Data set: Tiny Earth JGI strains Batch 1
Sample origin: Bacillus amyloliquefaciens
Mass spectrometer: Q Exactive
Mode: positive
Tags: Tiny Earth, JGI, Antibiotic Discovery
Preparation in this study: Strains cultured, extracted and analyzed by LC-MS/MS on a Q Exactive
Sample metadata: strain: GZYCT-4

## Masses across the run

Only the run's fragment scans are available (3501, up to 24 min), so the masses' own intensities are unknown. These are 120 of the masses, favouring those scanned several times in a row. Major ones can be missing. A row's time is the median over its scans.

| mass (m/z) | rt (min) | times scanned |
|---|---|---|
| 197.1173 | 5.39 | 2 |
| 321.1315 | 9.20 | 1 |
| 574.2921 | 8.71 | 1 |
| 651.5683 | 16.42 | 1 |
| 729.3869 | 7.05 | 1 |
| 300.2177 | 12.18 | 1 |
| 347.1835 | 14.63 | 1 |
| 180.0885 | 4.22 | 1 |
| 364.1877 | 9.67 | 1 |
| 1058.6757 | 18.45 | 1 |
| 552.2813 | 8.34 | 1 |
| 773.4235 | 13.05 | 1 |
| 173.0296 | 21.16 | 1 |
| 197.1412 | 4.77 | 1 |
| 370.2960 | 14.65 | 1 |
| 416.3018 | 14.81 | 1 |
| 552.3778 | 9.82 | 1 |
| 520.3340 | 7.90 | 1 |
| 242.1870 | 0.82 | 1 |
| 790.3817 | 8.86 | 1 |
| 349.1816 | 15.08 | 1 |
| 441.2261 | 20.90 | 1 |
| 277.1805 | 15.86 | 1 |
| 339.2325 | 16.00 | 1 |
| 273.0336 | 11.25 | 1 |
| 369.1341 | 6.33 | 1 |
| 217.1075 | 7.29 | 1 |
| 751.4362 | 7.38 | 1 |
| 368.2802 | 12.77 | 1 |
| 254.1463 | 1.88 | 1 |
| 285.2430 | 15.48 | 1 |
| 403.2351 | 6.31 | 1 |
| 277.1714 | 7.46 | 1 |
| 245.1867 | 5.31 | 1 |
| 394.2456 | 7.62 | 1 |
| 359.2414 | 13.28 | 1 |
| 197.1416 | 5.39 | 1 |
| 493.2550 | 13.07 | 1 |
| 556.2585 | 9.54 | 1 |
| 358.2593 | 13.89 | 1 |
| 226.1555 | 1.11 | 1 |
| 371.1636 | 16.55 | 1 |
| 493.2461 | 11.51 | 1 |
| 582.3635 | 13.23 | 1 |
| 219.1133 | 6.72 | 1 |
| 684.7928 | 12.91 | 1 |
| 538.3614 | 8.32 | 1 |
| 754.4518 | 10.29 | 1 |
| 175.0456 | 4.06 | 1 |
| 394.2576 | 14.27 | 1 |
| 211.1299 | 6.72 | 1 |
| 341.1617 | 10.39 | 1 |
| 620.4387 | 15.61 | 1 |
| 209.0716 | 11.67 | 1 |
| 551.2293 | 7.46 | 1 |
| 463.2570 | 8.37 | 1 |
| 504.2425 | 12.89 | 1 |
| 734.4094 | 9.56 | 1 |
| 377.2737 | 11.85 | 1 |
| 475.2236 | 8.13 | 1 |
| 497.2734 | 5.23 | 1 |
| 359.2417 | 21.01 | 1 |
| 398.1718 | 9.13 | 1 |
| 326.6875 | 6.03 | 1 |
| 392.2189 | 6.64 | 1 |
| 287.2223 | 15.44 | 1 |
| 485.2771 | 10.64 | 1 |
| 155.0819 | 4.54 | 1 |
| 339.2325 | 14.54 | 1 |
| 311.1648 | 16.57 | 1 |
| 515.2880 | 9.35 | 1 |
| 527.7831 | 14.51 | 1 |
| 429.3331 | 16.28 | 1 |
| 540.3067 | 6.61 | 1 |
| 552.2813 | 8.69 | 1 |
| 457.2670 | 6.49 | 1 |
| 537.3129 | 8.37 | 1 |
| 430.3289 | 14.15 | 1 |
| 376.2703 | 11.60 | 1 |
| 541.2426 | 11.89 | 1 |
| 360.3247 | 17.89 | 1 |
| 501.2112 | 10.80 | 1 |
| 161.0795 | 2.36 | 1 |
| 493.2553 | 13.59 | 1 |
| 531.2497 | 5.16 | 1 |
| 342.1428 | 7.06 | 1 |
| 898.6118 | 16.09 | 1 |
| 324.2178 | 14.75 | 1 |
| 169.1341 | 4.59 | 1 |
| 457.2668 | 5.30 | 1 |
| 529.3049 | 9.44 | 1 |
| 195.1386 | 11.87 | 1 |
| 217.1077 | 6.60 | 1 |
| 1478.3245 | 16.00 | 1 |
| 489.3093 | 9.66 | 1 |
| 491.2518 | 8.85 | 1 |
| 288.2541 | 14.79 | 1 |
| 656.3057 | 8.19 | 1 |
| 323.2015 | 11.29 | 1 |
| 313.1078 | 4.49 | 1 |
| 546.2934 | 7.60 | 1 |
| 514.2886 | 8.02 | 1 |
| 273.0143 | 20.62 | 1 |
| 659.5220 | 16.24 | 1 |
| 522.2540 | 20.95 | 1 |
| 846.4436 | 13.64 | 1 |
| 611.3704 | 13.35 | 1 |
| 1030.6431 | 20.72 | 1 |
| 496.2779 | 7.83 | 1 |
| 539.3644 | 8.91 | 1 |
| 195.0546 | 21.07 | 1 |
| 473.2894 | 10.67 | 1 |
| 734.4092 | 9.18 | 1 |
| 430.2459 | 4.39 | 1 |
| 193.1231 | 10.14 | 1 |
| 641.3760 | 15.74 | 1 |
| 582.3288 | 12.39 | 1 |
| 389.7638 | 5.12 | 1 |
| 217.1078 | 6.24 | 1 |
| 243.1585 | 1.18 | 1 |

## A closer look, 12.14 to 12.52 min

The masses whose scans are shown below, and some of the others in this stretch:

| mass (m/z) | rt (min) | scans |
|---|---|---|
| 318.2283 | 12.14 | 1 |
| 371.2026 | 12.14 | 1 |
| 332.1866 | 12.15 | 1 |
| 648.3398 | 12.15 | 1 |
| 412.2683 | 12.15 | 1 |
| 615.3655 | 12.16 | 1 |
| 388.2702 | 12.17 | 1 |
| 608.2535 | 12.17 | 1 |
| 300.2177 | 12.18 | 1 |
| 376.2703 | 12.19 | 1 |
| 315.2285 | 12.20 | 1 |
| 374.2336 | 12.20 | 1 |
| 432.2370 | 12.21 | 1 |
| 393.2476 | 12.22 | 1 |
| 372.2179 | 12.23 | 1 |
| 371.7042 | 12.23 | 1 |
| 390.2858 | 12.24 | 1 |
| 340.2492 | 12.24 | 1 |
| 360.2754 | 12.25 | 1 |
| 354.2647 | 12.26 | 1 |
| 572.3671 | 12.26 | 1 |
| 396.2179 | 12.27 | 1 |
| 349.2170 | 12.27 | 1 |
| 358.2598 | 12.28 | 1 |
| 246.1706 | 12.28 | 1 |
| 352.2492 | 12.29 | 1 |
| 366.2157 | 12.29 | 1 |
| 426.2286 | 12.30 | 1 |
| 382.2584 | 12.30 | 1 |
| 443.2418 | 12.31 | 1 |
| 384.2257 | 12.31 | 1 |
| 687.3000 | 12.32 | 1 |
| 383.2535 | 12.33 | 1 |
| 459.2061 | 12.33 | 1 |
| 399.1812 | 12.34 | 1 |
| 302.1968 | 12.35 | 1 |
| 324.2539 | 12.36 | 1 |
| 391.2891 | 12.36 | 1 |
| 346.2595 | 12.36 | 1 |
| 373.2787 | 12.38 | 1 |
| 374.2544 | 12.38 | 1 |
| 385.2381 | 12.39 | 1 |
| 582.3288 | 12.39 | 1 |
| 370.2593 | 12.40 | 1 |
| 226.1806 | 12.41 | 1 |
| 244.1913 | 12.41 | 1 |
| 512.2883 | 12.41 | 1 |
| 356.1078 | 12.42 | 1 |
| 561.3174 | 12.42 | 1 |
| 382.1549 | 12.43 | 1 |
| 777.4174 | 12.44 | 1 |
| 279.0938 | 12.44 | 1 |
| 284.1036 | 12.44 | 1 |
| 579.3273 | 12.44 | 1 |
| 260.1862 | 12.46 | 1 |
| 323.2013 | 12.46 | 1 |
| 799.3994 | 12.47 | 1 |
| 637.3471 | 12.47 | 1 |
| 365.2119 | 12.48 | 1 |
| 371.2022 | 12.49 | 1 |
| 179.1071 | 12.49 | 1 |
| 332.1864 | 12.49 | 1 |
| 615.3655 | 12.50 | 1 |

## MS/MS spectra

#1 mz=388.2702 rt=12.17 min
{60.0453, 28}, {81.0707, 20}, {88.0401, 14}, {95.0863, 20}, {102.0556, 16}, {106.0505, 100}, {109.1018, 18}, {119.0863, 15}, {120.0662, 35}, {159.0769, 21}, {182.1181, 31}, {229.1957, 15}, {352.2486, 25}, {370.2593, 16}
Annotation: Ion C20H38NO6+, likely [M+H]+ of C20H37NO6; structure open.
Annotated peaks: 370.2593: C20H36NO5+ loss of H2O | 352.2486: C20H34NO4+ loss of 2 H2O | 229.1957: C17H25+ | 182.1181: C10H16NO2+ | 120.0662: C4H10NO3+ | 119.0863: C9H11+ | 109.1018: C8H13+ | 106.0505: C3H8NO3+ | 102.0556: C4H8NO2+ | 95.0863: C7H11+ | 88.0401: C3H6NO2+ | 81.0707: C6H9+ | 60.0453: C2H6NO+

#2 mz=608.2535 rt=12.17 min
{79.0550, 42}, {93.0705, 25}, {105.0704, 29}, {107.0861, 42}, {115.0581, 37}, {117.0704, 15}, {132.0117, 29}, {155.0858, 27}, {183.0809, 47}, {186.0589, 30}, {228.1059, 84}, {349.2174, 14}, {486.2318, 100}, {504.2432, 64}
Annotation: Low-mass fragments fit 155.0858 C12H11+, 117.0704 C9H9+, 107.0861 C8H11+, 105.0704 C8H9+, 93.0705 C7H9+, 79.0550 C6H7+.

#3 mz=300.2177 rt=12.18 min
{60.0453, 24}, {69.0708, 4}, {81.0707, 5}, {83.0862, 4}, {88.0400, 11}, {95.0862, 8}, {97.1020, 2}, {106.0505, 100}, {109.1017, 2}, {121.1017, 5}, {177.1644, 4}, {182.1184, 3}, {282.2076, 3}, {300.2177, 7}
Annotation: Ion C16H30NO4+, likely [M+H]+ of C16H29NO4; structure open. Class: Carboxylic acids and derivatives.
Annotated peaks: 300.2177: precursor | 121.1017: C9H13+ | 106.0505: C3H8NO3+ | 95.0862: C7H11+ | 88.0400: C3H6NO2+ | 81.0707: C6H9+ | 69.0708: C5H9+ | 60.0453: C2H6NO+

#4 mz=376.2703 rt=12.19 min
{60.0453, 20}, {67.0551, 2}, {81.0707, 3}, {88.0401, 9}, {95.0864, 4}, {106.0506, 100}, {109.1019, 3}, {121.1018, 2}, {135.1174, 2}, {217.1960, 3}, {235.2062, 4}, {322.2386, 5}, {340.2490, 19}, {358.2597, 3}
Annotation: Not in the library, but it fragments like 3-hydroxyhexadecanoyl serine (CCCCCCCCCCCCCC(O)CC(=O)NC(CO)C(=O)O) offset by +15.9949 = +O. That gives C19H37NO6 ([M+H]+). Most simply an extra oxygen (hydroxylated or oxidized form), position undetermined. The formula is firmer than the structure.
Annotated peaks: 358.2597: C19H36NO5+ loss of H2O | 340.2490: C19H34NO4+ loss of 2 H2O | 235.2062: C16H27O+ | 135.1174: C10H15+ | 121.1018: C9H13+ | 109.1019: C8H13+ | 106.0506: C3H8NO3+ | 95.0864: C7H11+ | 88.0401: C3H6NO2+ | 81.0707: C6H9+ | 67.0551: C5H7+ | 60.0453: C2H6NO+

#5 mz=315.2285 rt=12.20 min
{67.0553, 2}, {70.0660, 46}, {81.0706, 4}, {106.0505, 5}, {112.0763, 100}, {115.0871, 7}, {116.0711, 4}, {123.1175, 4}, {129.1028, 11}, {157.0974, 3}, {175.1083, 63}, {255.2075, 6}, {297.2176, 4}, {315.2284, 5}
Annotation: Ion C16H31N2O4+, likely [M+H]+ of C16H30N2O4; structure open. Class: Carboxylic acids and derivatives.
Candidates for C16H30N2O4 [M+H]+, with the chance of each: 7% CCCCCCCCC(=O)NC(CCCNC(C)=O)C(=O)O (in silico) | 5% CCCCCCCCC(=O)NCCCC(NC(C)=O)C(=O)O (in silico) | 88% something else
Annotated peaks: 315.2284: precursor | 297.2176: C16H29N2O3+ loss of H2O | 255.2075: C14H27N2O2+ loss of C2H4O2 | 175.1083: C7H15N2O3+ | 129.1028: C6H13N2O+ | 115.0871: C5H11N2O+ | 112.0763: C6H10NO+ | 106.0505: C3H8NO3+ | 70.0660: C4H8N+

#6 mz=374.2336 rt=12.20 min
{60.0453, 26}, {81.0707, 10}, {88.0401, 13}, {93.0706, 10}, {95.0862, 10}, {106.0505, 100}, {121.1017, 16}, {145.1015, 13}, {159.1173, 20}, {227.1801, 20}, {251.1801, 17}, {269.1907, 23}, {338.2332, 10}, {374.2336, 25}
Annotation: The ion is C22H32NO4+.
Annotated peaks: 374.2336: precursor | 269.1907: C19H25O+ | 251.1801: C19H23+ | 227.1801: C17H23+ | 159.1173: C12H15+ | 145.1015: C11H13+ | 121.1017: C9H13+ | 106.0505: C3H8NO3+ | 95.0862: C7H11+ | 93.0706: C7H9+ | 88.0401: C3H6NO2+ | 81.0707: C6H9+ | 60.0453: C2H6NO+

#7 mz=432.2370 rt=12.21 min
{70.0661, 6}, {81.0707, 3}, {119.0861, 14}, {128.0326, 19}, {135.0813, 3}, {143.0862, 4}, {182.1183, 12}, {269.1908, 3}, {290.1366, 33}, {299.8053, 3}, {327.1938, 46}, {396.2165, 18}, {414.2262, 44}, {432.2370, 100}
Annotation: Ion C22H35NNaO6+, likely [M+Na]+ of C22H35NO6; structure open.
Annotated peaks: 432.2370: precursor | 414.2262: C22H33NNaO5+ loss of H2O | 327.1938: C19H28NaO3+ | 290.1366: C14H21NNaO4+ | 269.1908: C19H25O+ | 182.1183: C10H16NO2+ | 143.0862: C11H11+ | 135.0813: C9H11O+ | 128.0326: C3H7NNaO3+ | 119.0861: C9H11+ | 81.0707: C6H9+ | 70.0661: C4H8N+

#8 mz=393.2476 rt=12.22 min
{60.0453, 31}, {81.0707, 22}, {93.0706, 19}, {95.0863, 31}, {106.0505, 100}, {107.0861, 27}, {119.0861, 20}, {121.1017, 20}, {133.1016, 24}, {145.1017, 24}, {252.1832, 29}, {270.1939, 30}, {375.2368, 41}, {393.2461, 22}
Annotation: Tentative composition C22H34NO5+. The selected precursor is its M+1 isotope peak.

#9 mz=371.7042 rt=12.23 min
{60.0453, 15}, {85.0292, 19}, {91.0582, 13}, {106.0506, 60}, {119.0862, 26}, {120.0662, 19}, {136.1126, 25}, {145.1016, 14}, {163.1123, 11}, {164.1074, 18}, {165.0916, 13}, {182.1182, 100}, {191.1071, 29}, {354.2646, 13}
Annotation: Low-mass fragments fit 164.1074 C10H14NO+, 163.1123 C11H15O+, 145.1016 C11H13+, 136.1126 C9H14N+, 120.0662 C4H10NO3+, 119.0862 C9H11+, 106.0506 C3H8NO3+, 85.0292 C4H5O2+.

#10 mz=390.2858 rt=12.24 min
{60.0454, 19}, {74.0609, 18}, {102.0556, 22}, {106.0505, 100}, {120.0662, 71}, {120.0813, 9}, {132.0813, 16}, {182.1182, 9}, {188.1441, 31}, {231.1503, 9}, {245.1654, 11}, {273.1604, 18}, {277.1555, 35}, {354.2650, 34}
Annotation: Ion C20H40NO6+, likely [M+H]+ of C20H39NO6; structure open.
Annotated peaks: 354.2650: C20H36NO4+ loss of 2 H2O | 188.1441: C13H18N+ | 182.1182: C10H16NO2+ | 132.0813: C9H10N+ | 120.0813: C8H10N+ | 120.0662: C4H10NO3+ | 106.0505: C3H8NO3+ | 102.0556: C4H8NO2+ | 74.0609: C3H8NO+ | 60.0454: C2H6NO+

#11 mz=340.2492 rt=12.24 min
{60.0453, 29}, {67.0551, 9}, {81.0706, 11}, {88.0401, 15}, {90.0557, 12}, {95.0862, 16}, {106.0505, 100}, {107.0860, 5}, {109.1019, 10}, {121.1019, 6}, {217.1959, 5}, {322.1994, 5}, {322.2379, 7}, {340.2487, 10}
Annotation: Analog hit: FA 15:1 amide of serine | [M+H]+ | delta +12.0000 | +C. Ion C19H34NO4+, neutral C19H33NO4. Treat the relationship as a lead only.
Annotated peaks: 340.2487: precursor | 121.1019: C9H13+ | 109.1019: C8H13+ | 107.0860: C8H11+ | 106.0505: C3H8NO3+ | 95.0862: C7H11+ | 88.0401: C3H6NO2+ | 81.0706: C6H9+ | 67.0551: C5H7+ | 60.0453: C2H6NO+

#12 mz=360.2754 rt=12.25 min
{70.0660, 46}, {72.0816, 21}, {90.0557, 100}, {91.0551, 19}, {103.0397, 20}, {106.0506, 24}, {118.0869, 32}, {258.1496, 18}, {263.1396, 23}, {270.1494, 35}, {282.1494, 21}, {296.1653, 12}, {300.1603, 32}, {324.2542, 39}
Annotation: The ion is C19H38NO5+.
Annotated peaks: 324.2542: C19H34NO3+ loss of 2 H2O | 118.0869: C5H12NO2+ | 106.0506: C3H8NO3+ | 103.0397: C4H7O3+ | 91.0551: C7H7+ | 90.0557: C3H8NO2+ | 72.0816: C4H10N+ | 70.0660: C4H8N+

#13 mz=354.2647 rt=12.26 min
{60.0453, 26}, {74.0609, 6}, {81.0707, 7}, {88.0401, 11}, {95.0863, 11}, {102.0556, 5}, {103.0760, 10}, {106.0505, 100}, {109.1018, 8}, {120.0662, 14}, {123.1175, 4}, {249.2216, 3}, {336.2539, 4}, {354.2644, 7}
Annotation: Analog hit: FA 14:1 amide of threonine | [M+H]+ | delta +26.0157 | +C2H2. Ion C20H36NO4+, neutral C20H35NO4. Most simply C2H2 more (two carbons and a double bond), position undetermined. Treat the relationship as a lead only.
Annotated peaks: 354.2644: precursor | 336.2539: C20H34NO3+ loss of H2O | 249.2216: C17H29O+ | 123.1175: C9H15+ | 120.0662: C4H10NO3+ | 109.1018: C8H13+ | 106.0505: C3H8NO3+ | 102.0556: C4H8NO2+ | 95.0863: C7H11+ | 88.0401: C3H6NO2+ | 81.0707: C6H9+ | 74.0609: C3H8NO+ | 60.0453: C2H6NO+

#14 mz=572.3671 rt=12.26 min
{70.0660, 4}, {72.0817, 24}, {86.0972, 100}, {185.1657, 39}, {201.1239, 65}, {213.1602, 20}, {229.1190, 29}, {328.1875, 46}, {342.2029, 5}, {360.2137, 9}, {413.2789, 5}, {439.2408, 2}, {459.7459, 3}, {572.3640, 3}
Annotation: Ion C27H50N5O8+, likely [M+H]+ of C27H49N5O8; structure open.
Annotated peaks: 572.3640: precursor | 360.2137: C16H30N3O6+ | 342.2029: C16H28N3O5+ | 328.1875: C15H26N3O5+ | 229.1190: C10H17N2O4+ | 213.1602: C11H21N2O2+ | 201.1239: C9H17N2O3+ | 185.1657: C10H21N2O+ | 86.0972: C5H12N+ | 72.0817: C4H10N+ | 70.0660: C4H8N+

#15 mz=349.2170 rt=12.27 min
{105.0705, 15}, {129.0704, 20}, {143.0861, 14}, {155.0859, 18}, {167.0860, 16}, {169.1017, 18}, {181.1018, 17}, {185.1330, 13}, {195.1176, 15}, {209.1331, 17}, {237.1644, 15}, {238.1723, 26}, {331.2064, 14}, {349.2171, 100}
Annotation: The ion is C24H29O2+.
Annotated peaks: 349.2171: precursor | 331.2064: C24H27O+ loss of H2O | 238.1723: C18H22+• | 237.1644: C18H21+ | 209.1331: C16H17+ | 195.1176: C15H15+ | 185.1330: C14H17+ | 181.1018: C14H13+ | 169.1017: C13H13+ | 167.0860: C13H11+ | 155.0859: C12H11+ | 143.0861: C11H11+ | 129.0704: C10H9+ | 105.0705: C8H9+

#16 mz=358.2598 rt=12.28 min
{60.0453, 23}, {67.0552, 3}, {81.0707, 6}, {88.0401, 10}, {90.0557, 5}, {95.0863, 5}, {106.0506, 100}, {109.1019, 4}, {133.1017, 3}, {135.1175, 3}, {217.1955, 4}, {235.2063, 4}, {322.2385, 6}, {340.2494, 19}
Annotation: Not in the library, but it fragments like 3-hydroxyhexadecanoyl serine (CCCCCCCCCCCCCC(O)CC(=O)NC(CO)C(=O)O) offset by -2.0157 = -H2. So [M+H]+ of C19H35NO5. Likely change: two fewer hydrogens (one more ring or double bond).
Annotated peaks: 340.2494: C19H34NO4+ loss of H2O | 322.2385: C19H32NO3+ loss of 2 H2O | 235.2063: C16H27O+ | 217.1955: C16H25+ | 135.1175: C10H15+ | 133.1017: C10H13+ | 109.1019: C8H13+ | 106.0506: C3H8NO3+ | 95.0863: C7H11+ | 88.0401: C3H6NO2+ | 81.0707: C6H9+ | 67.0552: C5H7+ | 60.0453: C2H6NO+

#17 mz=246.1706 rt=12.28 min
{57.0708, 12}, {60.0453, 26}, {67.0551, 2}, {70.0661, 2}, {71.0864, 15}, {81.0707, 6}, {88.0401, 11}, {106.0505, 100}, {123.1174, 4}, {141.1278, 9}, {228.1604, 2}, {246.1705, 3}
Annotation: The ion is C12H24NO4+. Class: Carboxylic acids and derivatives.
Annotated peaks: 246.1705: precursor | 141.1278: C9H17O+ | 106.0505: C3H8NO3+ | 88.0401: C3H6NO2+ | 81.0707: C6H9+ | 71.0864: C5H11+ | 60.0453: C2H6NO+ | 57.0708: C4H9+

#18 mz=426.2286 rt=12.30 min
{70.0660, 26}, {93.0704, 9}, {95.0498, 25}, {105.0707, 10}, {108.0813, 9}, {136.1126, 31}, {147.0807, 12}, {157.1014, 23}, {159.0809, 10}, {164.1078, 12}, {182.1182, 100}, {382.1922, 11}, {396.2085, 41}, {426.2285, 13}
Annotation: Tentative composition C25H32NO5+.
Annotated peaks: 426.2285: precursor | 182.1182: C10H16NO2+ | 164.1078: C10H14NO+ | 159.0809: C11H11O+ | 157.1014: C12H13+ | 147.0807: C10H11O+ | 136.1126: C9H14N+ | 108.0813: C7H10N+ | 105.0707: C8H9+ | 95.0498: C6H7O+ | 93.0704: C7H9+ | 70.0660: C4H8N+

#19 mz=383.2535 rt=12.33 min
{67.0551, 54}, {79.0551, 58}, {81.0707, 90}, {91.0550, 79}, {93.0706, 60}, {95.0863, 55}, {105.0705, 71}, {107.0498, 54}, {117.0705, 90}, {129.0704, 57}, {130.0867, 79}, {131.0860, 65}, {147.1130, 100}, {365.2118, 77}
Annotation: Low-mass fragments fit 147.1130 C6H15N2O2+, 131.0860 C10H11+, 130.0867 C6H12NO2+, 129.0704 C10H9+, 117.0705 C9H9+, 107.0498 C7H7O+, 105.0705 C8H9+, 95.0863 C7H11+, 93.0706 C7H9+, 91.0550 C7H7+, 81.0707 C6H9+.

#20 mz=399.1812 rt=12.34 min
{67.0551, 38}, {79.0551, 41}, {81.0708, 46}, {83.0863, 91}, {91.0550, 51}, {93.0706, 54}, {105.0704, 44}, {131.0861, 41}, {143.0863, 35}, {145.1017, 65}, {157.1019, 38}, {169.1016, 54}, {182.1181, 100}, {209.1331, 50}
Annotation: Low-mass fragments fit 169.1016 C13H13+, 157.1019 C12H13+, 145.1017 C11H13+, 143.0863 C11H11+, 131.0861 C10H11+, 105.0704 C8H9+, 93.0706 C7H9+, 91.0550 C7H7+, 83.0863 C6H11+.

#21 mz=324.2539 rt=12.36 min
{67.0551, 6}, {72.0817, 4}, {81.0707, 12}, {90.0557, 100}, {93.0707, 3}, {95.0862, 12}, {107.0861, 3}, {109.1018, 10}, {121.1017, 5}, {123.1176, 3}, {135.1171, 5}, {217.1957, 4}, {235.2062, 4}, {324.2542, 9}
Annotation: Ion C19H34NO3+, likely [M+H]+ of C19H33NO3; structure open. Class: Carboxylic acids and derivatives.
Annotated peaks: 324.2542: precursor | 217.1957: C16H25+ | 135.1171: C10H15+ | 121.1017: C9H13+ | 109.1018: C8H13+ | 95.0862: C7H11+ | 90.0557: C3H8NO2+ | 81.0707: C6H9+ | 72.0817: C4H10N+ | 67.0551: C5H7+

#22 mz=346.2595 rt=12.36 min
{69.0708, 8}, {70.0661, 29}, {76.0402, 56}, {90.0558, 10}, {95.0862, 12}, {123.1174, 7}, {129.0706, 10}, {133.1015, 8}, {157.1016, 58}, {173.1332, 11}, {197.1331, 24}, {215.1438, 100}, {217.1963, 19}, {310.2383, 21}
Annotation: Tentative composition C18H36NO5+.
Annotated peaks: 310.2383: C18H32NO3+ loss of 2 H2O | 217.1963: C16H25+ | 215.1438: C15H19O+ | 173.1332: C13H17+ | 157.1016: C12H13+ | 133.1015: C10H13+ | 129.0706: C10H9+ | 123.1174: C9H15+ | 95.0862: C7H11+ | 90.0558: C3H8NO2+ | 76.0402: C2H6NO2+ | 70.0661: C4H8N+ | 69.0708: C5H9+

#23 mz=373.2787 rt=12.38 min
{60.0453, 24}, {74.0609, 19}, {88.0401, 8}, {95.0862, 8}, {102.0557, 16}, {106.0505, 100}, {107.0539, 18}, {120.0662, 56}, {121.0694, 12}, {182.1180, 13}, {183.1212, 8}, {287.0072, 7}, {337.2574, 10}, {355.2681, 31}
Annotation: Ion C20H38NO5+, likely [M+H]+ of C20H37NO5; structure open. Class: Carboxylic acids and derivatives. The selected precursor is its M+1 isotope peak.

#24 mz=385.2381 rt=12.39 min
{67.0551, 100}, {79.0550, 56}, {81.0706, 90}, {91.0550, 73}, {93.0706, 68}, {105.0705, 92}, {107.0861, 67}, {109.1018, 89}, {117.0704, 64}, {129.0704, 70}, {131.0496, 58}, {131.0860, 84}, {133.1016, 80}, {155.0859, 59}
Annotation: The ion is C24H33O4+.
Candidates for C24H34O5 [M+H-H2O]+, with the chance of each: 9% macrolactin F, CC1CCCC=CCCC(=O)CC(O)CC=CC=CC(O)CC=CC=CC(=O)O1 | 5% CCC1CCCC(O)C(C)C(=O)C=CC=CCC(O)CC=CC=CC=CC(=O)O1 | 86% something else
Annotated peaks: 155.0859: C12H11+ | 133.1016: C10H13+ | 131.0860: C10H11+ | 131.0496: C9H7O+ | 129.0704: C10H9+ | 117.0704: C9H9+ | 109.1018: C8H13+ | 107.0861: C8H11+ | 105.0705: C8H9+ | 93.0706: C7H9+ | 91.0550: C7H7+ | 81.0706: C6H9+ | 79.0550: C6H7+ | 67.0551: C5H7+

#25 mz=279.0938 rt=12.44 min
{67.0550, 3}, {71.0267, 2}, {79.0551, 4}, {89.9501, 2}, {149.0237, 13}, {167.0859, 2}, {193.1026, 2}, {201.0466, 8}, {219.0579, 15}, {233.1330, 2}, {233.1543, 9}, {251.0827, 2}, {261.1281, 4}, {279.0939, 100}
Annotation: Tentative composition C18H16OP+.

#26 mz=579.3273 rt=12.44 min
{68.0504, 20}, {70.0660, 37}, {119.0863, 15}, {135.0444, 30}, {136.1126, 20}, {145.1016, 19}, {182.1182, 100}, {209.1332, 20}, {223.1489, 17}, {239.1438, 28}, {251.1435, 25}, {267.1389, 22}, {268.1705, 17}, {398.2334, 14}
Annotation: Low-mass fragments fit 145.1016 C11H13+, 136.1126 C9H14N+, 119.0863 C9H11+.

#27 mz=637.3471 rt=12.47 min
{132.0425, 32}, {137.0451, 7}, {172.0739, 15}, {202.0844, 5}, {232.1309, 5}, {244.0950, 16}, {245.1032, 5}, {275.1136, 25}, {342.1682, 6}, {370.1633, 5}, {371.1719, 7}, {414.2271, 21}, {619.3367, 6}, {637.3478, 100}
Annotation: Losses from the precursor: H2O to 619.3367. Tentative formulas, best first: C34H50N2NaO8+, score 0.35.

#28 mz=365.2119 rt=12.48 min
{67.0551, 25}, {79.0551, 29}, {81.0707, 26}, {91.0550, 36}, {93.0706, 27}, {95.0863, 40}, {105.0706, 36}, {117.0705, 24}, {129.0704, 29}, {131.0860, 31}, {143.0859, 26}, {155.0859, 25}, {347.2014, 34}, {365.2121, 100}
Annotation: The ion is C24H29O3+.
Annotated peaks: 365.2121: precursor | 347.2014: C24H27O2+ loss of H2O | 155.0859: C12H11+ | 143.0859: C11H11+ | 131.0860: C10H11+ | 129.0704: C10H9+ | 117.0705: C9H9+ | 105.0706: C8H9+ | 95.0863: C7H11+ | 93.0706: C7H9+ | 91.0550: C7H7+ | 81.0707: C6H9+ | 79.0551: C6H7+ | 67.0551: C5H7+

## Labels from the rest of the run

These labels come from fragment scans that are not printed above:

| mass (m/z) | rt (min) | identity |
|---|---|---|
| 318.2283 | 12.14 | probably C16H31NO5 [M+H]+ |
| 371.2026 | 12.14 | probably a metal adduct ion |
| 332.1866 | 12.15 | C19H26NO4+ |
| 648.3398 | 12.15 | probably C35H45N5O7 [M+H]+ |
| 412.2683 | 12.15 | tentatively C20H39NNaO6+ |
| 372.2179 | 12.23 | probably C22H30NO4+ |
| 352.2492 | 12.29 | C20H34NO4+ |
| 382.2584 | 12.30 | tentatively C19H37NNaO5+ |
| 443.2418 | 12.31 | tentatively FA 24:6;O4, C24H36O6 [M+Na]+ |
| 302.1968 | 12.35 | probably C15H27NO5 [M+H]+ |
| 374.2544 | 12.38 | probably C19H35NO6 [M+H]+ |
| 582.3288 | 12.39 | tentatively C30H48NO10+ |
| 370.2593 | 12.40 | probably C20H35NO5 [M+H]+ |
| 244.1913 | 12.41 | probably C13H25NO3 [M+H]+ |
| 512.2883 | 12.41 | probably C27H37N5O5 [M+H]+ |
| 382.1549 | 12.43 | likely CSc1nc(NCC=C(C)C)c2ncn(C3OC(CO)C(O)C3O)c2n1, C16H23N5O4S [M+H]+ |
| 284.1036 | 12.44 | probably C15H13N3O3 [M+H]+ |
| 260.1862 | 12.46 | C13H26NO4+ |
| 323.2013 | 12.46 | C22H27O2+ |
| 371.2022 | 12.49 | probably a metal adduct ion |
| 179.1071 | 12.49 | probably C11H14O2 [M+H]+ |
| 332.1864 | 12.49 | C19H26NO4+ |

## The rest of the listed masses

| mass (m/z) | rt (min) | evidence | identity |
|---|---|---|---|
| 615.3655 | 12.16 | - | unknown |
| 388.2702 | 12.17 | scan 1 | probably C20H37NO6 [M+H]+ |
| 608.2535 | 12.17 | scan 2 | unknown |
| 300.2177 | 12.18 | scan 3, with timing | probably [M+H-H2O]+ of the molecule that gives 318.2283 (C16H31NO5) |
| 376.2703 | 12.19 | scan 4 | probably C19H37NO6 [M+H]+ |
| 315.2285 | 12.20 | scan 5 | probably C16H30N2O4 [M+H]+ |
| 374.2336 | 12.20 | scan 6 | C22H32NO4+ |
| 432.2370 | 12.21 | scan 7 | probably C22H35NO6 [M+Na]+ |
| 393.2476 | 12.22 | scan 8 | perhaps an isotope peak of C22H34NO5+ |
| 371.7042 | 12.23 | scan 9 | unknown |
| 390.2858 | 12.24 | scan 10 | probably C20H39NO6 [M+H]+ |
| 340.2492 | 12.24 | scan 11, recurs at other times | probably C19H33NO4 [M+H]+ (perhaps background, or a peak's tail) |
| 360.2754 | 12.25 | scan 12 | C19H38NO5+ |
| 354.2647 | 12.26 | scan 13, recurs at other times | probably C20H35NO4 [M+H]+ (perhaps background, or a peak's tail) |
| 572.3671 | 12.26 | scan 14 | probably C27H49N5O8 [M+H]+ |
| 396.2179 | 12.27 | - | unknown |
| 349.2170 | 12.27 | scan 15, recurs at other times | C24H29O2+ (perhaps background, or a peak's tail) |
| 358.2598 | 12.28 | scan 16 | probably C19H35NO5 [M+H]+ |
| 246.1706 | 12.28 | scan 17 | C12H24NO4+ |
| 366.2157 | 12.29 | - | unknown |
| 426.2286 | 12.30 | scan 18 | tentatively C25H32NO5+ |
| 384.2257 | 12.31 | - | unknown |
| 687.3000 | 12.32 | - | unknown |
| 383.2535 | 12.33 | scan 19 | unknown |
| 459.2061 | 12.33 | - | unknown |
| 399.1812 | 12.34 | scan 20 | unknown |
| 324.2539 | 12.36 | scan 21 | probably C19H33NO3 [M+H]+ |
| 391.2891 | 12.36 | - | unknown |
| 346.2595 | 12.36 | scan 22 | tentatively C18H36NO5+ |
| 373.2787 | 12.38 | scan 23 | perhaps an isotope peak of C20H38NO5+ |
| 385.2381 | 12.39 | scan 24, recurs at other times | C24H33O4+ (perhaps background, or a peak's tail) |
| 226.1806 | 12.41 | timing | probably [M+H-H2O]+ of the molecule that gives 244.1913 (C13H25NO3) |
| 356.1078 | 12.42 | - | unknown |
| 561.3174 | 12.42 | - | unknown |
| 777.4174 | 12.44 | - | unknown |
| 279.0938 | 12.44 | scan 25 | tentatively C18H16OP+ |
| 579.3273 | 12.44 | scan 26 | unknown |
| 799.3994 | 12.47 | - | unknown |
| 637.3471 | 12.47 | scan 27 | unknown |
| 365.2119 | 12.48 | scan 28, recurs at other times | C24H29O3+ (perhaps background, or a peak's tail) |
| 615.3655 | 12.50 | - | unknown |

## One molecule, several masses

- At 12.14 min, 2 masses probably come from one molecule, C16H31NO5: 318.2283 [M+H]+ and 300.2177 [M+H-H2O]+.
- At 12.41 min, 2 masses probably come from one molecule, C13H25NO3: 244.1913 [M+H]+ and 226.1806 [M+H-H2O]+.